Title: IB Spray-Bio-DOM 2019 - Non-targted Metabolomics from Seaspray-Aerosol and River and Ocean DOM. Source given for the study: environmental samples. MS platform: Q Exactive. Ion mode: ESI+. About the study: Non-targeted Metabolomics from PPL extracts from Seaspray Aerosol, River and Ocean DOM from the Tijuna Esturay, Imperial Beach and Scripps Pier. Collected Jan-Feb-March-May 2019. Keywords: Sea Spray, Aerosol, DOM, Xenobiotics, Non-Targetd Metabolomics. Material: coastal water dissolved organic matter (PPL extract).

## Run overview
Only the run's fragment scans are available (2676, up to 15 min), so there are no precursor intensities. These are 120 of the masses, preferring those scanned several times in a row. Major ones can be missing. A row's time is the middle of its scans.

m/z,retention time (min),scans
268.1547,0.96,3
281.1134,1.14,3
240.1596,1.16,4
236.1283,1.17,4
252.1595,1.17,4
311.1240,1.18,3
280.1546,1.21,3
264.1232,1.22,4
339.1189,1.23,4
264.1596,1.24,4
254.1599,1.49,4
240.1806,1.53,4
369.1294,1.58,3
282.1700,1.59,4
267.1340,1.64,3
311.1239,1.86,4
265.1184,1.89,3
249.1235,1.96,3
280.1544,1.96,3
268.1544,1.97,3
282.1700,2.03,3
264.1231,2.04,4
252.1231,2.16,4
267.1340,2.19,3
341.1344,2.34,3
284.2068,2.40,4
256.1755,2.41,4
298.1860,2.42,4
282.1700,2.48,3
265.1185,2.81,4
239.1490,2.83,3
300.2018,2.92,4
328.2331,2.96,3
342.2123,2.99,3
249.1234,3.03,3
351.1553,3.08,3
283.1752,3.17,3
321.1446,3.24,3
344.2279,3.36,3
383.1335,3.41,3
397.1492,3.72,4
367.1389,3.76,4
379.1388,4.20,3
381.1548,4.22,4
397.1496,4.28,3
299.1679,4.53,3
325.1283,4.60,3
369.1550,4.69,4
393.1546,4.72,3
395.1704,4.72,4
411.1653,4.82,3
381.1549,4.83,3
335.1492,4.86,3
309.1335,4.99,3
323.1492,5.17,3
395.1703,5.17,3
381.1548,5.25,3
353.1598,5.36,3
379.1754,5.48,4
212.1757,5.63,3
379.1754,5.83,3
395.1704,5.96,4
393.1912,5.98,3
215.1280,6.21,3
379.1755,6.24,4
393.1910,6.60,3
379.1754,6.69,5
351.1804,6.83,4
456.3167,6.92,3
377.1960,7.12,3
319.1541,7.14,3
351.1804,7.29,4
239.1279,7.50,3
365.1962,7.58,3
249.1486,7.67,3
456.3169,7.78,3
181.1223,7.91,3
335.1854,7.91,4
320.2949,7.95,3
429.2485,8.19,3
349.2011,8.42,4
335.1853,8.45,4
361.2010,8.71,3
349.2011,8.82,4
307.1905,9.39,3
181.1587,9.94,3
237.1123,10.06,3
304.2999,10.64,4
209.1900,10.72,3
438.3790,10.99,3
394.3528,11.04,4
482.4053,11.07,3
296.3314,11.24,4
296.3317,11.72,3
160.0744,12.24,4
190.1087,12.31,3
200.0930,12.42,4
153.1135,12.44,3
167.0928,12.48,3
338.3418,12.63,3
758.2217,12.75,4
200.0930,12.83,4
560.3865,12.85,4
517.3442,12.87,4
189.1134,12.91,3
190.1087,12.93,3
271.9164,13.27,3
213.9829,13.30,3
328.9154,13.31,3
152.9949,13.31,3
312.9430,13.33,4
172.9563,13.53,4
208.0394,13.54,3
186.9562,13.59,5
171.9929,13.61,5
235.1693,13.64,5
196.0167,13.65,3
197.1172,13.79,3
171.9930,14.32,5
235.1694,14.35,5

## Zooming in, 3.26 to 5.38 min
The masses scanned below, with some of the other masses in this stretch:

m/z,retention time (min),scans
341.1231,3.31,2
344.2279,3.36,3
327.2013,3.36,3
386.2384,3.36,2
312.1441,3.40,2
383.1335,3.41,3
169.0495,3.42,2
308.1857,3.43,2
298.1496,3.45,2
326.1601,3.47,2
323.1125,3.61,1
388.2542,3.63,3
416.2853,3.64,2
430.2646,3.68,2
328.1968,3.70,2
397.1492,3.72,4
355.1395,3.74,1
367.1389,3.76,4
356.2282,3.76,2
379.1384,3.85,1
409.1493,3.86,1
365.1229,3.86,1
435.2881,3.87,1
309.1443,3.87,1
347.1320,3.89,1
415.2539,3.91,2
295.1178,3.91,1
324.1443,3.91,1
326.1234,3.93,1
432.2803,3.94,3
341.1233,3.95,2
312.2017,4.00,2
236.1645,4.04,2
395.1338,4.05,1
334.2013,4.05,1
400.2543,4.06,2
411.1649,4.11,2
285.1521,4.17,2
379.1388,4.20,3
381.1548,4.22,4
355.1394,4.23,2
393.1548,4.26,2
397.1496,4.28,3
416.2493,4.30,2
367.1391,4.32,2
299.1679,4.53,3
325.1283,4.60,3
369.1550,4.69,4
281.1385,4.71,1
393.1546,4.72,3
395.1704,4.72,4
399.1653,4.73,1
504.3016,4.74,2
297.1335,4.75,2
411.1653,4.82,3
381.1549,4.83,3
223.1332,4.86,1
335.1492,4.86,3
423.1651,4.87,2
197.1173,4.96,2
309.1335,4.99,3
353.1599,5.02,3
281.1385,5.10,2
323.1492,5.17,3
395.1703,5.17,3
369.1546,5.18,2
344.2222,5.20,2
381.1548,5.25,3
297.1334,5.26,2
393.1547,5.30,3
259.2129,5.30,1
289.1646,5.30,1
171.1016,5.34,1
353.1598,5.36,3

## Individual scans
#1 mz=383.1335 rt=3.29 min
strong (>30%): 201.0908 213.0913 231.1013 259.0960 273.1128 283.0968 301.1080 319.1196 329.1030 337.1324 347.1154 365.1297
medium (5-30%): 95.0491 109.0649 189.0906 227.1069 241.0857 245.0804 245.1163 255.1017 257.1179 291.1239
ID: Precursor loses 3 H2O to 329.1030. Low-mass fragments fit 109.0649 C7H9O+, 95.0491 C6H7O+.

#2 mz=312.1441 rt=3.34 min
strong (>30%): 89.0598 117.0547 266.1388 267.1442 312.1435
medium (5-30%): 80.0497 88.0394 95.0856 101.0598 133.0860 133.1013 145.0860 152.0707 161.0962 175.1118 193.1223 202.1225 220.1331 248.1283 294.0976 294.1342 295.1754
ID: Ion C15H22NO6+, likely [M+H]+ of C15H21NO6; structure open.
Chance of each structure for C15H21NO6 [M+H]+: Domoic acid, CC(=CC=CC(C)C(=O)O)C1CNC(C(=O)O)C1CC(=O)O 0.13; other 0.87
Fragment ions: 312.1435 = C15H22NO6+ precursor; 294.1342 = C15H20NO5+ (loss of H2O); 266.1388 = C14H20NO4+ (loss of CH2O2); 248.1283 = C14H18NO3+ (loss of CH2O2 + H2O); 220.1331 = C13H18NO2+ (loss of C2H4O4); 202.1225 = C13H16NO+; 193.1223 = C12H17O2+; 175.1118 = C12H15O+; 161.0962 = C11H13O+; 152.0707 = C8H10NO2+; 145.0860 = C7H13O3+; 133.1013 = C10H13+; 133.0860 = C6H13O3+; 117.0547 = C5H9O3+; 101.0598 = C5H9O2+; 95.0856 = C7H11+; 89.0598 = C4H9O2+; 88.0394 = C3H6NO2+; 80.0497 = C5H6N+

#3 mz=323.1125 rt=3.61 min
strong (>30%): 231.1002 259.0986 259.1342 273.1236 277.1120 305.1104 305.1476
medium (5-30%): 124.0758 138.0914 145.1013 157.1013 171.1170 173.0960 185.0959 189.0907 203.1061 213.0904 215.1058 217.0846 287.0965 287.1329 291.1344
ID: Tentative composition C16H19O7+. The call may need more than this one scan.

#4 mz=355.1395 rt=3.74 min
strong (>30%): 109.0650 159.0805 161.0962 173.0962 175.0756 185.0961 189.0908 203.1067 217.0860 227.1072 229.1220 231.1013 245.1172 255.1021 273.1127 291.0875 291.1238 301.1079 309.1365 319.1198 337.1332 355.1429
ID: Ion C17H23O8+, likely [M+H]+ of C17H22O8; structure open.
Fragment ions: 355.1429 = C17H23O8+ precursor; 301.1079 = C17H17O5+ (loss of 3 H2O); 291.1238 = C16H19O5+ (loss of CH2O2 + H2O); 273.1127 = C16H17O4+; 255.1021 = C16H15O3+; 245.1172 = C15H17O3+; 231.1013 = C14H15O3+; 229.1220 = C15H17O2+; 227.1072 = C15H15O2+; 217.0860 = C13H13O3+; 203.1067 = C13H15O2+; 189.0908 = C12H13O2+; 185.0961 = C13H13O+; 175.0756 = C11H11O2+; 173.0962 = C12H13O+; 161.0962 = C11H13O+; 159.0805 = C11H11O+; 109.0650 = C7H9O+

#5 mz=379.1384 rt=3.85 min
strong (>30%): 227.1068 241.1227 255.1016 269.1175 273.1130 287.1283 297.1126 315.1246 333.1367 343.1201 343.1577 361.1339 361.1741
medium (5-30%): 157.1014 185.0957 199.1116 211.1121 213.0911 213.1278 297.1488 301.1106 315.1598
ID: Low-mass fragments fit 157.1014 C12H13+.

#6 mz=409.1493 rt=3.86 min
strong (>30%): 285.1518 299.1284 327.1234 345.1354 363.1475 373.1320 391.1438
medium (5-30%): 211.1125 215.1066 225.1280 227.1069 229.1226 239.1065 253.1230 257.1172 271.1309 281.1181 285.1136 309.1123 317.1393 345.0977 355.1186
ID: Precursor loses 3 H2O to 355.1186.

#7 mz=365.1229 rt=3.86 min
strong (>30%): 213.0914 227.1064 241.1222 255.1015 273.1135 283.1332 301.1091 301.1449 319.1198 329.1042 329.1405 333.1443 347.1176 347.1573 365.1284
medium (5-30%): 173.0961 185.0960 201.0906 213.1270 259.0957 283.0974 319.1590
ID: Tentative composition C18H21O8+.

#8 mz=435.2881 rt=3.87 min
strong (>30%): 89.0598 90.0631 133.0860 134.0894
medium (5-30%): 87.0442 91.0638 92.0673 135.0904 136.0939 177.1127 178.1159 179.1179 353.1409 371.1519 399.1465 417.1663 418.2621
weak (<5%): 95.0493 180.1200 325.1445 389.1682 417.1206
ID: Precursor loses NH3 to 418.2621. Low-mass fragments fit 133.0860 C6H13O3+, 89.0598 C4H9O2+, 87.0442 C4H7O2+.

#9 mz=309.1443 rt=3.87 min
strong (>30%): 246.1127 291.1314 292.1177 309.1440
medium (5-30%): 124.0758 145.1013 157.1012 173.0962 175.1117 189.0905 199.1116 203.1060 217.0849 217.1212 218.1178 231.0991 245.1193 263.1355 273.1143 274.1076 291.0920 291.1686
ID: The ion is C15H21N2O5+.
Fragment ions: 309.1440 = C15H21N2O5+ precursor; 292.1177 = C15H18NO5+ (loss of NH3); 274.1076 = C15H16NO4+ (loss of H2O + NH3); 246.1127 = C14H16NO3+ (loss of CH5NO2); 218.1178 = C13H16NO2+ (loss of C2H5NO3); 203.1060 = C13H15O2+; 199.1116 = C14H15O+; 189.0905 = C12H13O2+; 175.1117 = C12H15O+; 173.0962 = C12H13O+; 157.1012 = C12H13+; 145.1013 = C11H13+; 124.0758 = C7H10NO+

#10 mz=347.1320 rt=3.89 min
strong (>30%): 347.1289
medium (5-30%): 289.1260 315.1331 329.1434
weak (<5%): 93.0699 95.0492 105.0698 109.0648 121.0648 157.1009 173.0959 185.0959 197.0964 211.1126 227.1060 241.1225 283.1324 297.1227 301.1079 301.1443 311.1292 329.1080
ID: Likely metal adduct ion.

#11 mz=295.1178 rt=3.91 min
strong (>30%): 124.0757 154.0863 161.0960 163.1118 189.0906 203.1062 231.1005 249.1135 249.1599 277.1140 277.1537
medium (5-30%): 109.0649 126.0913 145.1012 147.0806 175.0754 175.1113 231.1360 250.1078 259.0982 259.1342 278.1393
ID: Precursor loses CH2O2 to 249.1135. Low-mass fragments fit 163.1118 C11H15O+, 154.0863 C8H12NO2+, 145.1012 C11H13+, 126.0913 C7H12NO+, 124.0757 C7H10NO+, 109.0649 C7H9O+.

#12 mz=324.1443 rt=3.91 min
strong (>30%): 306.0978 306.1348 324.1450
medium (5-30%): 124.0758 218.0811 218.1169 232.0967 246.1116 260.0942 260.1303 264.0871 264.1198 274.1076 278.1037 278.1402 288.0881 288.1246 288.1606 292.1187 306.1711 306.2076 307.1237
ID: The ion is C16H22NO6+.

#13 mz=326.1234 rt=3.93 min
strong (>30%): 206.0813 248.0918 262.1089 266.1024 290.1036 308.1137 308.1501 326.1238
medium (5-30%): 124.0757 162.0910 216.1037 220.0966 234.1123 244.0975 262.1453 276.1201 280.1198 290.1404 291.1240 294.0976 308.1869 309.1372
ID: [M+H]+ of C15H19NO7; a weak lead is O=C(O)CCCC(NC(Cc1ccc(O)cc1)C(=O)O)C(=O)O or something close to it.
Chance of each structure for C15H19NO7 [M+H]+: O=C(O)CCCC(NC(Cc1ccc(O)cc1)C(=O)O)C(=O)O 0.28; CC(=O)OC(C)C(NC(Cc1ccc(O)cc1)C(=O)O)C(=O)O 0.18; other 0.54
Fragment ions: 326.1238 = C15H20NO7+ precursor; 308.1137 = C15H18NO6+ (loss of H2O); 294.0976 = C14H16NO6+ (loss of CH4O); 266.1024 = C13H16NO5+ (loss of C2H4O2); 248.0918 = C13H14NO4+ (loss of C2H6O3); 244.0975 = C14H14NO3+; 234.1123 = C13H16NO3+ (loss of C2H4O4); 220.0966 = C12H14NO3+; 206.0813 = C11H12NO3+; 162.0910 = C10H12NO+; 124.0757 = C7H10NO+

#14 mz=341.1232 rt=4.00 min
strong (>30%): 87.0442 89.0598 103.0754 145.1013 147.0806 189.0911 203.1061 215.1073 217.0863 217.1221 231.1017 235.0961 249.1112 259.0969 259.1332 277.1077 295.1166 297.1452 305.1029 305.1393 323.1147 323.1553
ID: The ion is C16H21O8+.
Fragment ions: 305.1029 = C16H17O6+ (loss of 2 H2O); 277.1077 = C15H17O5+ (loss of CH2O2 + H2O); 259.0969 = C15H15O4+; 235.0961 = C13H15O4+; 231.1017 = C14H15O3+; 217.1221 = C14H17O2+; 217.0863 = C13H13O3+; 215.1073 = C14H15O2+; 203.1061 = C13H15O2+; 189.0911 = C12H13O2+; 147.0806 = C10H11O+; 145.1013 = C11H13+; 103.0754 = C5H11O2+; 89.0598 = C4H9O2+; 87.0442 = C4H7O2+

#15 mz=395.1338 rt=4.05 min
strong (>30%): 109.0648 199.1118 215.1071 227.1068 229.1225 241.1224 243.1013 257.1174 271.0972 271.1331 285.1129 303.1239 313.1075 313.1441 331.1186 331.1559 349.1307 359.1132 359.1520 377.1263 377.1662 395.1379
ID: Ion C19H23O9+, likely [M+H]+ of C19H22O9; structure open.
Fragment ions: 395.1379 = C19H23O9+ precursor; 359.1132 = C19H19O7+ (loss of 2 H2O); 331.1186 = C18H19O6+ (loss of CH2O2 + H2O); 313.1075 = C18H17O5+; 285.1129 = C17H17O4+; 271.1331 = C17H19O3+; 271.0972 = C16H15O4+; 257.1174 = C16H17O3+; 243.1013 = C15H15O3+; 241.1224 = C16H17O2+; 229.1225 = C15H17O2+; 227.1068 = C15H15O2+; 215.1071 = C14H15O2+; 199.1118 = C14H15O+; 109.0648 = C7H9O+

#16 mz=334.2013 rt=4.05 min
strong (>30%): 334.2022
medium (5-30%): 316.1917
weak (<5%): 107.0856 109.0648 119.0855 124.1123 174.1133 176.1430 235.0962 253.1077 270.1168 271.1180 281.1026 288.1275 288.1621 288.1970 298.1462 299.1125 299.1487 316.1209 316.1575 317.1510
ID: The ion is C19H28NO4+.
Fragment ions: 334.2022 = C19H28NO4+ precursor; 316.1917 = C19H26NO3+ (loss of H2O); 235.0962 = C13H15O4+ (loss of C6H13N); 176.1430 = C12H18N+; 174.1133 = C8H16NO3+; 124.1123 = C8H14N+; 119.0855 = C9H11+; 109.0648 = C7H9O+; 107.0856 = C8H11+

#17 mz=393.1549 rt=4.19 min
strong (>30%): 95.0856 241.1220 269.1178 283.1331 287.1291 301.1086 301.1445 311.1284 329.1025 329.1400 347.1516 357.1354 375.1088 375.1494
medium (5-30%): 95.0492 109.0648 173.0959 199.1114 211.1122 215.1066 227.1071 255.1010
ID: Precursor loses CH2O2 + H2O to 329.1400. Low-mass fragments fit 109.0648 C7H9O+, 95.0856 C7H11+, 95.0492 C6H7O+.

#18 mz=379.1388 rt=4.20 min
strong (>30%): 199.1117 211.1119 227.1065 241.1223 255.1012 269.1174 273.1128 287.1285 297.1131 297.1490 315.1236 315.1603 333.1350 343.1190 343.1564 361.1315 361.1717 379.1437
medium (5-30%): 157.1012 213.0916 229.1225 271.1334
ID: The ion is C19H23O8+.
Fragment ions: 315.1236 = C18H19O5+ (loss of CH2O2 + H2O); 297.1131 = C18H17O4+; 287.1285 = C17H19O4+ (loss of C2H4O4); 273.1128 = C16H17O4+; 271.1334 = C17H19O3+; 269.1174 = C17H17O3+; 255.1012 = C16H15O3+; 241.1223 = C16H17O2+; 229.1225 = C15H17O2+; 227.1065 = C15H15O2+; 213.0916 = C14H13O2+; 211.1119 = C15H15O+; 199.1117 = C14H15O+; 157.1012 = C12H13+

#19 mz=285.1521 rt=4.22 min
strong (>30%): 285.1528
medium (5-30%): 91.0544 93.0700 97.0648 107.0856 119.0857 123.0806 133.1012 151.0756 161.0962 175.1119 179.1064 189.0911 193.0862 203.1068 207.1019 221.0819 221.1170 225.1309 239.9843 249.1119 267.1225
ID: Tentative composition C15H25O3S+. A better scan would help confirm this.
Fragment ions: 285.1528 = C15H25O3S+ precursor; 225.1309 = C13H21OS+ (loss of C2H4O2); 221.1170 = C13H17O3+; 207.1019 = C12H15O3+; 203.1068 = C13H15O2+; 193.0862 = C11H13O3+; 189.0911 = C12H13O2+; 179.1064 = C11H15O2+; 175.1119 = C12H15O+; 161.0962 = C11H13O+; 151.0756 = C9H11O2+; 133.1012 = C10H13+; 123.0806 = C8H11O+; 119.0857 = C9H11+; 107.0856 = C8H11+; 97.0648 = C6H9O+; 93.0700 = C7H9+; 91.0544 = C7H7+

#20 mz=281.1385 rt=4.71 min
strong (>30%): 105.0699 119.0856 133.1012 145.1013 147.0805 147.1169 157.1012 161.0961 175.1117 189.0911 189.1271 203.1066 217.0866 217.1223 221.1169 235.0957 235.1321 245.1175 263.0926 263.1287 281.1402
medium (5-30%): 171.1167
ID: Level 3: C15H20O5 | [M+H]+ | C12CCC3(C)C(=O)C(=O)C(O)C(C)C3C1OC(=O)C2C or isomer.
Fragment ions: 281.1402 = C15H21O5+ precursor; 263.1287 = C15H19O4+ (loss of H2O); 245.1175 = C15H17O3+ (loss of 2 H2O); 235.1321 = C14H19O3+ (loss of CH2O2); 217.1223 = C14H17O2+ (loss of CH2O2 + H2O); 189.1271 = C13H17O+ (loss of C2H4O4); 189.0911 = C12H13O2+ (loss of C3H8O3); 175.1117 = C12H15O+; 171.1167 = C13H15+; 161.0961 = C11H13O+; 157.1012 = C12H13+; 147.1169 = C11H15+; 147.0805 = C10H11O+; 145.1013 = C11H13+; 133.1012 = C10H13+; 119.0856 = C9H11+; 105.0699 = C8H9+

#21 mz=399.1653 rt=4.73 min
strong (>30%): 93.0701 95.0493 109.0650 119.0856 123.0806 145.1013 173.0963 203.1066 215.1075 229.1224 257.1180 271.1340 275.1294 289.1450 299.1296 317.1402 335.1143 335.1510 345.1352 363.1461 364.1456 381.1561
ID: Ion C19H27O9+, likely [M+H]+ of C19H26O9; structure open. Likely class: Prenol lipids.
Fragment ions: 271.1340 = C17H19O3+; 257.1180 = C16H17O3+; 229.1224 = C15H17O2+; 215.1075 = C14H15O2+; 203.1066 = C13H15O2+; 173.0963 = C12H13O+; 145.1013 = C11H13+; 123.0806 = C8H11O+; 119.0856 = C9H11+; 109.0650 = C7H9O+; 95.0493 = C6H7O+; 93.0701 = C7H9+

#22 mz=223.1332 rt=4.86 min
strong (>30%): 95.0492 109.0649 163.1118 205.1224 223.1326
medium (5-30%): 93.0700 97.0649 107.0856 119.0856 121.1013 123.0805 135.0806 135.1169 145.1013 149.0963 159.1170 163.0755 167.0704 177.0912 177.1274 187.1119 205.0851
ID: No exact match. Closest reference: 2-(6-hydroxy-6-methyloctyl)-2H-furan-5-one, CCC(C)(O)CCCCCC1C=CC(=O)O1 ([M+H-H2O]+ 209.1536), shifted by +13.9793 (+O -H2). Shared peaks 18, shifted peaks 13. Ion formula C13H19O3+. The link is tentative.
Fragment ions: 223.1326 = C13H19O3+ precursor; 205.1224 = C13H17O2+ (loss of H2O); 187.1119 = C13H15O+ (loss of 2 H2O); 177.1274 = C12H17O+ (loss of CH2O2); 167.0704 = C9H11O3+ (loss of C4H8); 163.1118 = C11H15O+ (loss of C2H4O2); 163.0755 = C10H11O2+ (loss of C3H8O); 149.0963 = C10H13O+ (loss of C3H6O2); 145.1013 = C11H13+ (loss of C2H6O3); 135.1169 = C10H15+ (loss of C3H4O3); 135.0806 = C9H11O+ (loss of C4H8O2); 123.0805 = C8H11O+; 121.1013 = C9H13+; 119.0856 = C9H11+; 109.0649 = C7H9O+; 107.0856 = C8H11+; 97.0649 = C6H9O+; 95.0492 = C6H7O+; 93.0700 = C7H9+

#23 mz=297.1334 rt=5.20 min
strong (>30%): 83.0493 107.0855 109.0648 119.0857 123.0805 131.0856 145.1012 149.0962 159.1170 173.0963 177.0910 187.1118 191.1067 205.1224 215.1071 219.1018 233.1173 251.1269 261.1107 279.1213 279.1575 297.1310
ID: Precursor loses CH2O2 to 251.1269, CH2O2 + H2O to 233.1173. Low-mass fragments fit 159.1170 C12H15+, 149.0962 C10H13O+, 145.1012 C11H13+, 131.0856 C10H11+, 123.0805 C8H11O+, 119.0857 C9H11+, 109.0648 C7H9O+, 107.0855 C8H11+, 83.0493 C5H7O+.

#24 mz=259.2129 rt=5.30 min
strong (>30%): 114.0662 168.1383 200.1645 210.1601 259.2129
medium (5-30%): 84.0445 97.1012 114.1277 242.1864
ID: Ion C12H27N4O2+, likely [M+H]+ of C12H26N4O2; structure open. Likely class: Carboxylic acids and derivatives.
Fragment ions: 259.2129 = C12H27N4O2+ precursor; 242.1864 = C12H24N3O2+ (loss of NH3); 210.1601 = C11H20N3O+; 200.1645 = C11H22NO2+ (loss of CH5N3); 168.1383 = C10H18NO+ (loss of C2H9N3O); 114.1277 = C7H16N+; 114.0662 = C4H8N3O+; 97.1012 = C7H13+; 84.0445 = C4H6NO+

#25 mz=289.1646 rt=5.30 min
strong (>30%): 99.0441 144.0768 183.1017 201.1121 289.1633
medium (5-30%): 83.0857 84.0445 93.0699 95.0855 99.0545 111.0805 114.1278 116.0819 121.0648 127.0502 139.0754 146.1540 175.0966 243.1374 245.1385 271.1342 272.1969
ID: The ion is C14H25O6+.
Fragment ions: 289.1633 = C14H25O6+ precursor; 245.1385 = C12H21O5+ (loss of C2H4O); 201.1121 = C10H17O4+ (loss of C4H8O2); 183.1017 = C10H15O3+; 175.0966 = C8H15O4+; 139.0754 = C8H11O2+; 121.0648 = C8H9O+; 111.0805 = C7H11O+; 99.0441 = C5H7O2+; 95.0855 = C7H11+; 93.0699 = C7H9+; 83.0857 = C6H11+

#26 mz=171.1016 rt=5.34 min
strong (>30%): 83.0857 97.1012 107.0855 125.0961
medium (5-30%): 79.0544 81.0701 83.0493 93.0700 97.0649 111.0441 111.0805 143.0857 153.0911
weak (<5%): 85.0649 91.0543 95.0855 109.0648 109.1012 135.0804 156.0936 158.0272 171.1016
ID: The ion is C9H15O3+.
Fragment ions: 171.1016 = C9H15O3+ precursor; 153.0911 = C9H13O2+ (loss of H2O); 135.0804 = C9H11O+ (loss of 2 H2O); 125.0961 = C8H13O+ (loss of CH2O2); 111.0805 = C7H11O+ (loss of C2H4O2); 111.0441 = C6H7O2+ (loss of C3H8O); 107.0855 = C8H11+ (loss of CH2O2 + H2O); 97.1012 = C7H13+ (loss of C2H2O3); 97.0649 = C6H9O+ (loss of C3H6O2); 93.0700 = C7H9+ (loss of C2H6O3); 83.0857 = C6H11+ (loss of C3H4O3); 83.0493 = C5H7O+ (loss of C4H8O2); 81.0701 = C6H9+ (loss of C3H6O3); 79.0544 = C6H7+ (loss of C3H8O3)

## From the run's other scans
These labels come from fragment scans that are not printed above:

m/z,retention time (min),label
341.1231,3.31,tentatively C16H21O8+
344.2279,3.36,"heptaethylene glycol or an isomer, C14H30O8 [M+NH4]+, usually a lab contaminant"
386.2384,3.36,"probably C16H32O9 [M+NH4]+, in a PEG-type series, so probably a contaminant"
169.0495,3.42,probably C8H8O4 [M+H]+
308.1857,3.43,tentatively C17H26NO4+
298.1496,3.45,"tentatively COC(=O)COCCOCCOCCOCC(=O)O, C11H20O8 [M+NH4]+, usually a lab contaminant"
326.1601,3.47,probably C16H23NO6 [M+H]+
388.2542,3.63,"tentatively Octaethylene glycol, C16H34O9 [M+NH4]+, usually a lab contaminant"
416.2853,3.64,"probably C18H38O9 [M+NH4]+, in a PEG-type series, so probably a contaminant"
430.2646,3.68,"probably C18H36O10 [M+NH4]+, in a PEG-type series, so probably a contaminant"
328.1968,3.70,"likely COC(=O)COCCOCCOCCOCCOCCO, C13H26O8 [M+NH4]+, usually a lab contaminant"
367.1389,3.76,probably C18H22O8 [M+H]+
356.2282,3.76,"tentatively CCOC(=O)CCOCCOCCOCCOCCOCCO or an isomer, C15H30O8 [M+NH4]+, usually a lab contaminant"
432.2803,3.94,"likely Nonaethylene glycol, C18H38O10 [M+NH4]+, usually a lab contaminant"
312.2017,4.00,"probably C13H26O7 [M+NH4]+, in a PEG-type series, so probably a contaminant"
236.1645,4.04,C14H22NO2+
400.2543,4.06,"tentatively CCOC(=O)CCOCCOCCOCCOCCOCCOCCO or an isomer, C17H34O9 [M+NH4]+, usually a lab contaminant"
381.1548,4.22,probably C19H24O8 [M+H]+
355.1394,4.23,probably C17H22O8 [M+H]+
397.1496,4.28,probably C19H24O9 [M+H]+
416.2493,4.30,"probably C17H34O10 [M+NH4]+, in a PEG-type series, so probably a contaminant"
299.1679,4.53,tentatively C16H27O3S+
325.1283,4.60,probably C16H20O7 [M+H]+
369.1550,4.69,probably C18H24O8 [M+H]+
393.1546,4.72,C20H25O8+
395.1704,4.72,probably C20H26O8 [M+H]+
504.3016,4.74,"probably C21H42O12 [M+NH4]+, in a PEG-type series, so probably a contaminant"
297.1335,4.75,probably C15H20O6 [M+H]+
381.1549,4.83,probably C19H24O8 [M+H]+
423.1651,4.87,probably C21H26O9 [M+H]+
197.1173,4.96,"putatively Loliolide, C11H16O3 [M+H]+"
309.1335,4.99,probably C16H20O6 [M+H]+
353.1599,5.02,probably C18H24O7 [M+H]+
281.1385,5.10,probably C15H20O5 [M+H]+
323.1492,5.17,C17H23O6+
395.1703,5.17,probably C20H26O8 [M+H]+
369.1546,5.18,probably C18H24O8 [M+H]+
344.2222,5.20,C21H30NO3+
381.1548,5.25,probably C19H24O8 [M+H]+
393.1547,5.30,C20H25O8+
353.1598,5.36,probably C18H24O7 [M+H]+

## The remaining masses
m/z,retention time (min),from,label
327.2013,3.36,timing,"probably [M+H]+ of the molecule that gives 344.2279 (heptaethylene glycol or an isomer), usually a lab contaminant"
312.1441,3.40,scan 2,probably C15H21NO6 [M+H]+
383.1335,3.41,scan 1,unknown
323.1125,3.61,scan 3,tentatively C16H19O7+
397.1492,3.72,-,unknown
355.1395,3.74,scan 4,probably C17H22O8 [M+H]+
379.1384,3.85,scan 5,unknown
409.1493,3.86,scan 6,unknown
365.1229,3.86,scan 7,tentatively C18H21O8+
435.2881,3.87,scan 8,unknown
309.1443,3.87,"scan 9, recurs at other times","C15H21N2O5+ (perhaps background, or a peak's tail)"
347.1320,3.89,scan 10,probably a metal adduct ion
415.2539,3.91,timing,"probably [M+H]+ of the molecule that gives 432.2803 (likely Nonaethylene glycol), usually a lab contaminant"
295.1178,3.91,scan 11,unknown
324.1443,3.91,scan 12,probably C16H22NO6+
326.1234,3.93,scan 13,"tentatively O=C(O)CCCC(NC(Cc1ccc(O)cc1)C(=O)O)C(=O)O or an isomer, C15H19NO7 [M+H]+"
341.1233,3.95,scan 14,C16H21O8+
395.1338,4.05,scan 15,probably C19H22O9 [M+H]+
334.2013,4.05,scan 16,C19H28NO4+
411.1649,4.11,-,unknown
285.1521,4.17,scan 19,tentatively C15H25O3S+
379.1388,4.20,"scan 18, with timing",probably [M+H-H2O]+ of the molecule that gives 397.1496 (C19H24O9)
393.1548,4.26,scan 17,unknown
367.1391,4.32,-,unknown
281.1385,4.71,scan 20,"tentatively CC1C(=O)OC2C1CCC1(C)C(=O)C(=O)C(O)C(C)C21 or an isomer, C15H20O5 [M+H]+"
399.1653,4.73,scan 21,probably C19H26O9 [M+H]+
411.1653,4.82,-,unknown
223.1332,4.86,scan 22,C13H19O3+
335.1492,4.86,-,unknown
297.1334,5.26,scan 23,unknown
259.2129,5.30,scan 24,probably C12H26N4O2 [M+H]+
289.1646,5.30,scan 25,C14H25O6+
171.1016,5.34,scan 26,"C9H15O3+, in a PEG-type series, so probably a contaminant"

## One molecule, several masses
- At 3.36 min, 2 masses probably come from one molecule, heptaethylene glycol or an isomer (C14H30O8), usually a lab contaminant: 344.2279 [M+NH4]+ and 327.2013 [M+H]+.
- At 3.94 min, 2 masses probably come from one molecule, likely Nonaethylene glycol (C18H38O10), usually a lab contaminant: 432.2803 [M+NH4]+ and 415.2539 [M+H]+.
- At 4.28 min, 2 masses probably come from one molecule, C19H24O9: 397.1496 [M+H]+ and 379.1388 [M+H-H2O]+.